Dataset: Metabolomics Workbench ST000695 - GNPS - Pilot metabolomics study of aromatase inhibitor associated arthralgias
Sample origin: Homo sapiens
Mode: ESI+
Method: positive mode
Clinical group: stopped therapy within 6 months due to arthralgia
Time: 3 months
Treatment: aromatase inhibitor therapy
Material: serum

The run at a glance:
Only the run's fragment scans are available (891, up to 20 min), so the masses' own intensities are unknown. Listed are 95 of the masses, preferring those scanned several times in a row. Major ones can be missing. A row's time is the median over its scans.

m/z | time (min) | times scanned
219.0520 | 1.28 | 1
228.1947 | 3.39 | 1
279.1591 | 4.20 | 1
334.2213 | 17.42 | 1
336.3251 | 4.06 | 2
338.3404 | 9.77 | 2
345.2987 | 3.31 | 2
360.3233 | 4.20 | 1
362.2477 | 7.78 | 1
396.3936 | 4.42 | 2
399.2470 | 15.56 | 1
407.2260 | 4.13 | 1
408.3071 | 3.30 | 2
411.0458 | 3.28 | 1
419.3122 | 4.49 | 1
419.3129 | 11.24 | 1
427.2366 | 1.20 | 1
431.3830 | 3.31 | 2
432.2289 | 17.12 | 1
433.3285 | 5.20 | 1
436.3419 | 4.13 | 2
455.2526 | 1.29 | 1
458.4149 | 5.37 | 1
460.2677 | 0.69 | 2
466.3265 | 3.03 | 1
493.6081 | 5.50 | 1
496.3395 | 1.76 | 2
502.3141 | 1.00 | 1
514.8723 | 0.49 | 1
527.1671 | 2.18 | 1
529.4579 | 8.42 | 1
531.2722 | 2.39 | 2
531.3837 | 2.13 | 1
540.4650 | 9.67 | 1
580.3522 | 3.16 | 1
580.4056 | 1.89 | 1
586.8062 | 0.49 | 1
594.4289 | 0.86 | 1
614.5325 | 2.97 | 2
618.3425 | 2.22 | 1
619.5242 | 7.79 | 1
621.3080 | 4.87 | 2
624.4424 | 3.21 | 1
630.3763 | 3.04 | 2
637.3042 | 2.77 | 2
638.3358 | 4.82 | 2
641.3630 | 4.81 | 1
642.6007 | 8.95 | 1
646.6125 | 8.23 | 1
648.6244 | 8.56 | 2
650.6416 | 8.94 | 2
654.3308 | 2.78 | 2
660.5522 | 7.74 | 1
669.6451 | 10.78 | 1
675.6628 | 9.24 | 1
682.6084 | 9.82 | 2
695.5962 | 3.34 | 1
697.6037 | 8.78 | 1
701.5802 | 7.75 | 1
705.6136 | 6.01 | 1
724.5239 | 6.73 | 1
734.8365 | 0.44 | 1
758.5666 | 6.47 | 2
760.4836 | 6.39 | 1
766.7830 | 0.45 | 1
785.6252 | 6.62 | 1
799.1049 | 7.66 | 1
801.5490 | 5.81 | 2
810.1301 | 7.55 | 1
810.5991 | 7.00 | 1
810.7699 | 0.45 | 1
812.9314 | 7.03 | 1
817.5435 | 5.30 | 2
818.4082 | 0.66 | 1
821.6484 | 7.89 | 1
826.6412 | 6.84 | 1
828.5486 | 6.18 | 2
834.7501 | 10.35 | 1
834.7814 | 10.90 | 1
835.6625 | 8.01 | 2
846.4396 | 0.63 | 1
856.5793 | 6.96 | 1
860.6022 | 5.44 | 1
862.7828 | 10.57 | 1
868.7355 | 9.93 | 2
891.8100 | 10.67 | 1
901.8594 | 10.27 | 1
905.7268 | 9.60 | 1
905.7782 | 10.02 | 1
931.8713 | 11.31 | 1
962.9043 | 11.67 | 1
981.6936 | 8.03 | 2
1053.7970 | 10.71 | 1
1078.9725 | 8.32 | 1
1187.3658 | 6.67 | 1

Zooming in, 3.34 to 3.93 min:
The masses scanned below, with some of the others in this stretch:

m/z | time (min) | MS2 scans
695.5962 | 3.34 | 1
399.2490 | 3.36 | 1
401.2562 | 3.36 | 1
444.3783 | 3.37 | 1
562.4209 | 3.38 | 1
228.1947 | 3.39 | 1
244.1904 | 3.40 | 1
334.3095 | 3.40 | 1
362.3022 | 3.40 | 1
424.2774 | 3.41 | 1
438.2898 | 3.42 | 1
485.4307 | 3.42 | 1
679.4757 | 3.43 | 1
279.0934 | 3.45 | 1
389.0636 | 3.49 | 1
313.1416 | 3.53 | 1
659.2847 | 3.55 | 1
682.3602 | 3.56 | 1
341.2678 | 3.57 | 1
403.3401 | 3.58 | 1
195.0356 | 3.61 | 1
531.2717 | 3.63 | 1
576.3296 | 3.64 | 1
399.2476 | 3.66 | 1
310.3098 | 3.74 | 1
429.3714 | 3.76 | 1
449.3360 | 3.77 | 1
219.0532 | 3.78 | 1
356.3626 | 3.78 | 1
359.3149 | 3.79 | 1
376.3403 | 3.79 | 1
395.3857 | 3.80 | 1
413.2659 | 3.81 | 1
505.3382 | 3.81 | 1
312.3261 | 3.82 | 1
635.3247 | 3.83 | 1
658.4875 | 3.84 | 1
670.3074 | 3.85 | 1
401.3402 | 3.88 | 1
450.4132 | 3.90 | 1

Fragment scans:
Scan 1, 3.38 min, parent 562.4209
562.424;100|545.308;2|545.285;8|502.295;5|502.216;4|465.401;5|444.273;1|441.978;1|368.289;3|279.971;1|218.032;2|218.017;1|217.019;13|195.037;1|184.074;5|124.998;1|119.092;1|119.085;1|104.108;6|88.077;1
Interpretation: Tentative composition C30H61NO6P+.

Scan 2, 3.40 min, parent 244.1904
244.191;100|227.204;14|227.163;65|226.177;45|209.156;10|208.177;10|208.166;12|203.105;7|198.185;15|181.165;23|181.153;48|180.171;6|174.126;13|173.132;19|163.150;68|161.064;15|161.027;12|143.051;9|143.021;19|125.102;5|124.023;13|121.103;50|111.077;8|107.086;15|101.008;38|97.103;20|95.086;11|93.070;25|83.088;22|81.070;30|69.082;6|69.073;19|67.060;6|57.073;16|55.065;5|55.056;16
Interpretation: Composition C13H26NO3+; not identified further. This scan alone may not settle the call.

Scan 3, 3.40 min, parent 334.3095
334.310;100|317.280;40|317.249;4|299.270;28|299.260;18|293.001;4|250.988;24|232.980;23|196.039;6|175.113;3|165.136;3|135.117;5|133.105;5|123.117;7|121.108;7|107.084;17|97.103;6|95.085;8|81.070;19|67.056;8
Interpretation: Composition C22H40NO+; not identified further. This scan alone may not settle the call.

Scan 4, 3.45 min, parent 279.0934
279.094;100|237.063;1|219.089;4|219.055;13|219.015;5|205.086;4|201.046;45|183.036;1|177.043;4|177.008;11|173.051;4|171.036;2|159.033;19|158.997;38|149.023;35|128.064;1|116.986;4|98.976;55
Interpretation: Composition C18H16OP+; not identified further. Much of the strong signal is not assigned to this ion.

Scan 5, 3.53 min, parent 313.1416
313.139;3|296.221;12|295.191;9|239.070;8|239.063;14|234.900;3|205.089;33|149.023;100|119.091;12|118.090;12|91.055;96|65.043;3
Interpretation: [M+H]+ of C19H20O4; probably Benzyl butyl phthalate, CCCCOC(=O)c1ccccc1C(=O)OCc1ccccc1 or a near isomer. This scan alone may not settle the call.
Assigned peaks:
- 91.055 C7H7+
- 149.023 C8H5O3+
- 239.070 C15H11O3+ (loss of C4H10O)

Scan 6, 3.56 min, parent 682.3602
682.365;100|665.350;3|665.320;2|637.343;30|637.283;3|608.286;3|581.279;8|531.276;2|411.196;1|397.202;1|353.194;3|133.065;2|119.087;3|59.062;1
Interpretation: Losses from the precursor: CH3NO to 637.343. Small ions: 119.087 C9H11+. Tentative formulas, best first: C35H56NO10S+ 0.11. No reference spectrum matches.

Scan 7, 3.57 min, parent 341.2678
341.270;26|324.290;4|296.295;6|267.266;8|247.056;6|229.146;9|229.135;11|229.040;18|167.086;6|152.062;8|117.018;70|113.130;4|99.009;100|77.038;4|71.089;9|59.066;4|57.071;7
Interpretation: [M+H]+ of C20H36O4, probably Bis(2-ethylhexyl), CCCCC(CC)COC(=O)C=CC(=O)OCC(CC)CCCC. Likely class: Fatty Acyls.
Assigned peaks:
- 57.071 C4H9+ (piece *CCCC)
- 77.038 C6H5+
- 99.009 C4H3O3+
- 117.018 C4H5O4+
- 341.270 C20H37O4+ (precursor)
Chance of each structure for C20H36O4 [M+H]+:
- 0.77 Bis(2-ethylhexyl), CCCCC(CC)COC(=O)C=CC(=O)OCC(CC)CCCC
- 0.23 not listed

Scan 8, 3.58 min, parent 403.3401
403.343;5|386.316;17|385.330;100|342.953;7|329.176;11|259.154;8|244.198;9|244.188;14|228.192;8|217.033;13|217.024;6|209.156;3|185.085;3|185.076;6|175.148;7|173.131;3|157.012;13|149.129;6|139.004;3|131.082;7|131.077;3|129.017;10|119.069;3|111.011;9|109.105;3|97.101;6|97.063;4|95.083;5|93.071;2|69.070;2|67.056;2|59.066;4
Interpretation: Likely formula C23H46O5 ([M+H]+, ion C23H47O5+). This scan alone may not settle the call.
Assigned peaks:
- 97.101 C7H13+
- 175.148 C13H19+
- 385.330 C23H45O4+ (loss of H2O)
- 403.343 C23H47O5+ (precursor)
Chance of each structure for C23H46O5 [M+H]+:
- 0.31 [3-hydroxy-2,2-bis(hydroxymethyl)propyl] octadecanoate, CCCCCCCCCCCCCCCCCC(=O)OCC(CO)(CO)CO
- 0.06 [2-hydroxy-3-(2-hydroxyethoxy)propyl] octadecanoate, CCCCCCCCCCCCCCCCCC(=O)OCC(O)COCCO
- 0.06 CC(CCC(C(=O)OCC(CO)(CO)CO)C(C)CC(C)(C)C)CC(C)(C)C
- 0.04 CC(C)CCCCCCCCCCCCCCC(=O)OCC(CO)(CO)CO
- 0.53 not listed

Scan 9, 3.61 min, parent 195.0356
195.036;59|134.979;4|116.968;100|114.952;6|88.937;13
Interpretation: Likely inorganic or metal-containing ion.

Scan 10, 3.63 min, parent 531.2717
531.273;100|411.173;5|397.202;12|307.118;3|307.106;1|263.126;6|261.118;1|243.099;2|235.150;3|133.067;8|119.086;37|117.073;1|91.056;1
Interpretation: Tentative composition C33H39O6+. This ion alone may not settle the call.
Assigned peaks:
- 119.086 C9H11+
- 235.150 C18H19+
- 263.126 C15H19O4+
- 307.118 C16H19O6+
- 397.202 C24H29O5+
- 531.273 C33H39O6+ (precursor)

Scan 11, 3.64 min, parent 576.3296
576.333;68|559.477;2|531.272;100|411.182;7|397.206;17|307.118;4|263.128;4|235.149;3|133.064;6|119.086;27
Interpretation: Losses from the precursor: C2H7N to 531.272. Small ions: 119.086 C9H11+. Tentative formulas, best first: C35H46NO6+ 0.19; C28H51NO9P+ 0.17. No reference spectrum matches.

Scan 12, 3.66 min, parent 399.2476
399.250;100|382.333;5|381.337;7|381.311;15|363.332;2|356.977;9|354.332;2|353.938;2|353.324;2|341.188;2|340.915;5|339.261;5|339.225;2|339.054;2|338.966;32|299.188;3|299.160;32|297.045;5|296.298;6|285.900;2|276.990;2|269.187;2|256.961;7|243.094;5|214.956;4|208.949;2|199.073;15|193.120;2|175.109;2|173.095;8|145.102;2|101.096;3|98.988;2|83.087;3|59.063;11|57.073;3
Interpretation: [M+H]+ of C18H39O7P; probably Tri(butoxyethyl)phosphate, CCCCOCCOP(=O)(OCCOCCCC)OCCOCCCC or a near isomer.

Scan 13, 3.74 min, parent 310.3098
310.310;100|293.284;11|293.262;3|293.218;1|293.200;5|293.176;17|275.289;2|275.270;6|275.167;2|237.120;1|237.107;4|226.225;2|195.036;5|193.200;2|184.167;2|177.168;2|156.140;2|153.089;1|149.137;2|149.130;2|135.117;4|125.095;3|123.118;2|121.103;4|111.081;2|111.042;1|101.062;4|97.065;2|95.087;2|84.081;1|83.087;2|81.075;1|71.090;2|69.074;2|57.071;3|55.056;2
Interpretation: Tentative composition C20H40NO+. This scan alone may not settle the call.

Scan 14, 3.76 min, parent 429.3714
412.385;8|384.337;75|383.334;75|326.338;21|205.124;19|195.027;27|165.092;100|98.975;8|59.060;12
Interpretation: Tentative composition C29H49O2+. This scan alone may not settle the call.
Assigned peaks:
- 165.092 C10H13O2+
- 205.124 C13H17O2+
- 383.334 C27H43O+ (loss of C2H6O)

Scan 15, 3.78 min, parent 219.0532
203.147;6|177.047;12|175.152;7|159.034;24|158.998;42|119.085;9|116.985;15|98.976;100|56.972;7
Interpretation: Likely metal adduct ion.

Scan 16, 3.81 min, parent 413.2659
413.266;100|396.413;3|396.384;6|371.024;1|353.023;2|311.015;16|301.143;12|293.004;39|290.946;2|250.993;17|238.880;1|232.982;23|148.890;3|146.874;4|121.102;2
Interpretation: Tentative composition C24H38NaO4+.

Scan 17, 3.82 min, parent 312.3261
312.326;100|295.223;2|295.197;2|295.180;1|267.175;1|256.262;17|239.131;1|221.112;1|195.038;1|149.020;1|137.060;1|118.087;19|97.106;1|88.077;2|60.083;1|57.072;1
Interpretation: Small ions: 88.077 C4H10NO+. No formula scored well. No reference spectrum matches.

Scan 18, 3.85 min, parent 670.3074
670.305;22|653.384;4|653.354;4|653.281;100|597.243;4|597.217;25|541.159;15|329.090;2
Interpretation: Tentative formulas, best first: C32H48NO14+ 0.14; C38H44N3O8+ 0.09. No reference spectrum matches.

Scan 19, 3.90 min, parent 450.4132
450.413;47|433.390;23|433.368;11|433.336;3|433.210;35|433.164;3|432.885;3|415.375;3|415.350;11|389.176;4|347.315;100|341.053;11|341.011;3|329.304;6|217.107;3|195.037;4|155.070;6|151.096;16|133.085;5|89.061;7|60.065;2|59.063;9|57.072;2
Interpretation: Likely formula C25H52O5 ([M+NH4]+, ion C25H56NO5+).
Assigned peaks:
- 151.096 C6H15O4+
- 347.315 C20H43O4+
- 433.390 C25H53O5+ (loss of NH3)
- 450.413 C25H56NO5+ (precursor)

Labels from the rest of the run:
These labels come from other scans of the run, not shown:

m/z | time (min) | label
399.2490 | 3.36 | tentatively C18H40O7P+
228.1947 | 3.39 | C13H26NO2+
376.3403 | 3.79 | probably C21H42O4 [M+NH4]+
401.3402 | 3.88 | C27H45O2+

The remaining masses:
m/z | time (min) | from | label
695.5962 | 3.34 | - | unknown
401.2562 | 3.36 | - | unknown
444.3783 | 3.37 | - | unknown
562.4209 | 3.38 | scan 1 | tentatively C30H61NO6P+
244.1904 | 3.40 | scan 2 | probably C13H26NO3+
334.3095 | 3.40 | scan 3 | probably C22H40NO+
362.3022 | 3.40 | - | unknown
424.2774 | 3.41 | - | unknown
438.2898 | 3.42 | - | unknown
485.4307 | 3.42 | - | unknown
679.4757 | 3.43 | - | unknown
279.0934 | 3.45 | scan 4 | probably C18H16OP+ (the spectrum may be mixed)
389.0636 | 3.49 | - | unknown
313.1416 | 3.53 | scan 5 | likely Benzyl butyl phthalate or an isomer, C19H20O4 [M+H]+, usually a lab contaminant
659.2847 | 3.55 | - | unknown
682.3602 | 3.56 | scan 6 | unknown
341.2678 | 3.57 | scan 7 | likely Bis(2-ethylhexyl), C20H36O4 [M+H]+, usually a lab contaminant
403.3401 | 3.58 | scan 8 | probably C23H46O5 [M+H]+
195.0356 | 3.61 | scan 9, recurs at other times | probably an inorganic or metal-containing ion (perhaps background, or a peak's tail)
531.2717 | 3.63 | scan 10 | tentatively C33H39O6+
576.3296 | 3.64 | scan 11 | unknown
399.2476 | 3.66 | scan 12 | likely Tri(butoxyethyl)phosphate or an isomer, C18H39O7P [M+H]+, usually a lab contaminant
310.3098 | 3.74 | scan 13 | tentatively C20H40NO+
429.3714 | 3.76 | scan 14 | tentatively C29H49O2+
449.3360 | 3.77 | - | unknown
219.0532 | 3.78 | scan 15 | probably a metal adduct ion
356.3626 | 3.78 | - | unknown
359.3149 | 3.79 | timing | probably [M+H]+ of the molecule that gives 376.3403 (C21H42O4)
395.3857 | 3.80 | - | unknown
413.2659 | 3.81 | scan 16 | tentatively C24H38NaO4+
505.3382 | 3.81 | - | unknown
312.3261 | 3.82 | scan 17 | unknown
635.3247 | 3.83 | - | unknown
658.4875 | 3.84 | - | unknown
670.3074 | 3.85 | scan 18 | unknown
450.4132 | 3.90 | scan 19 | probably C25H52O5 [M+NH4]+

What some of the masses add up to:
- At 3.79 min, 2 masses probably come from one molecule, C21H42O4: 376.3403 [M+NH4]+ and 359.3149 [M+H]+.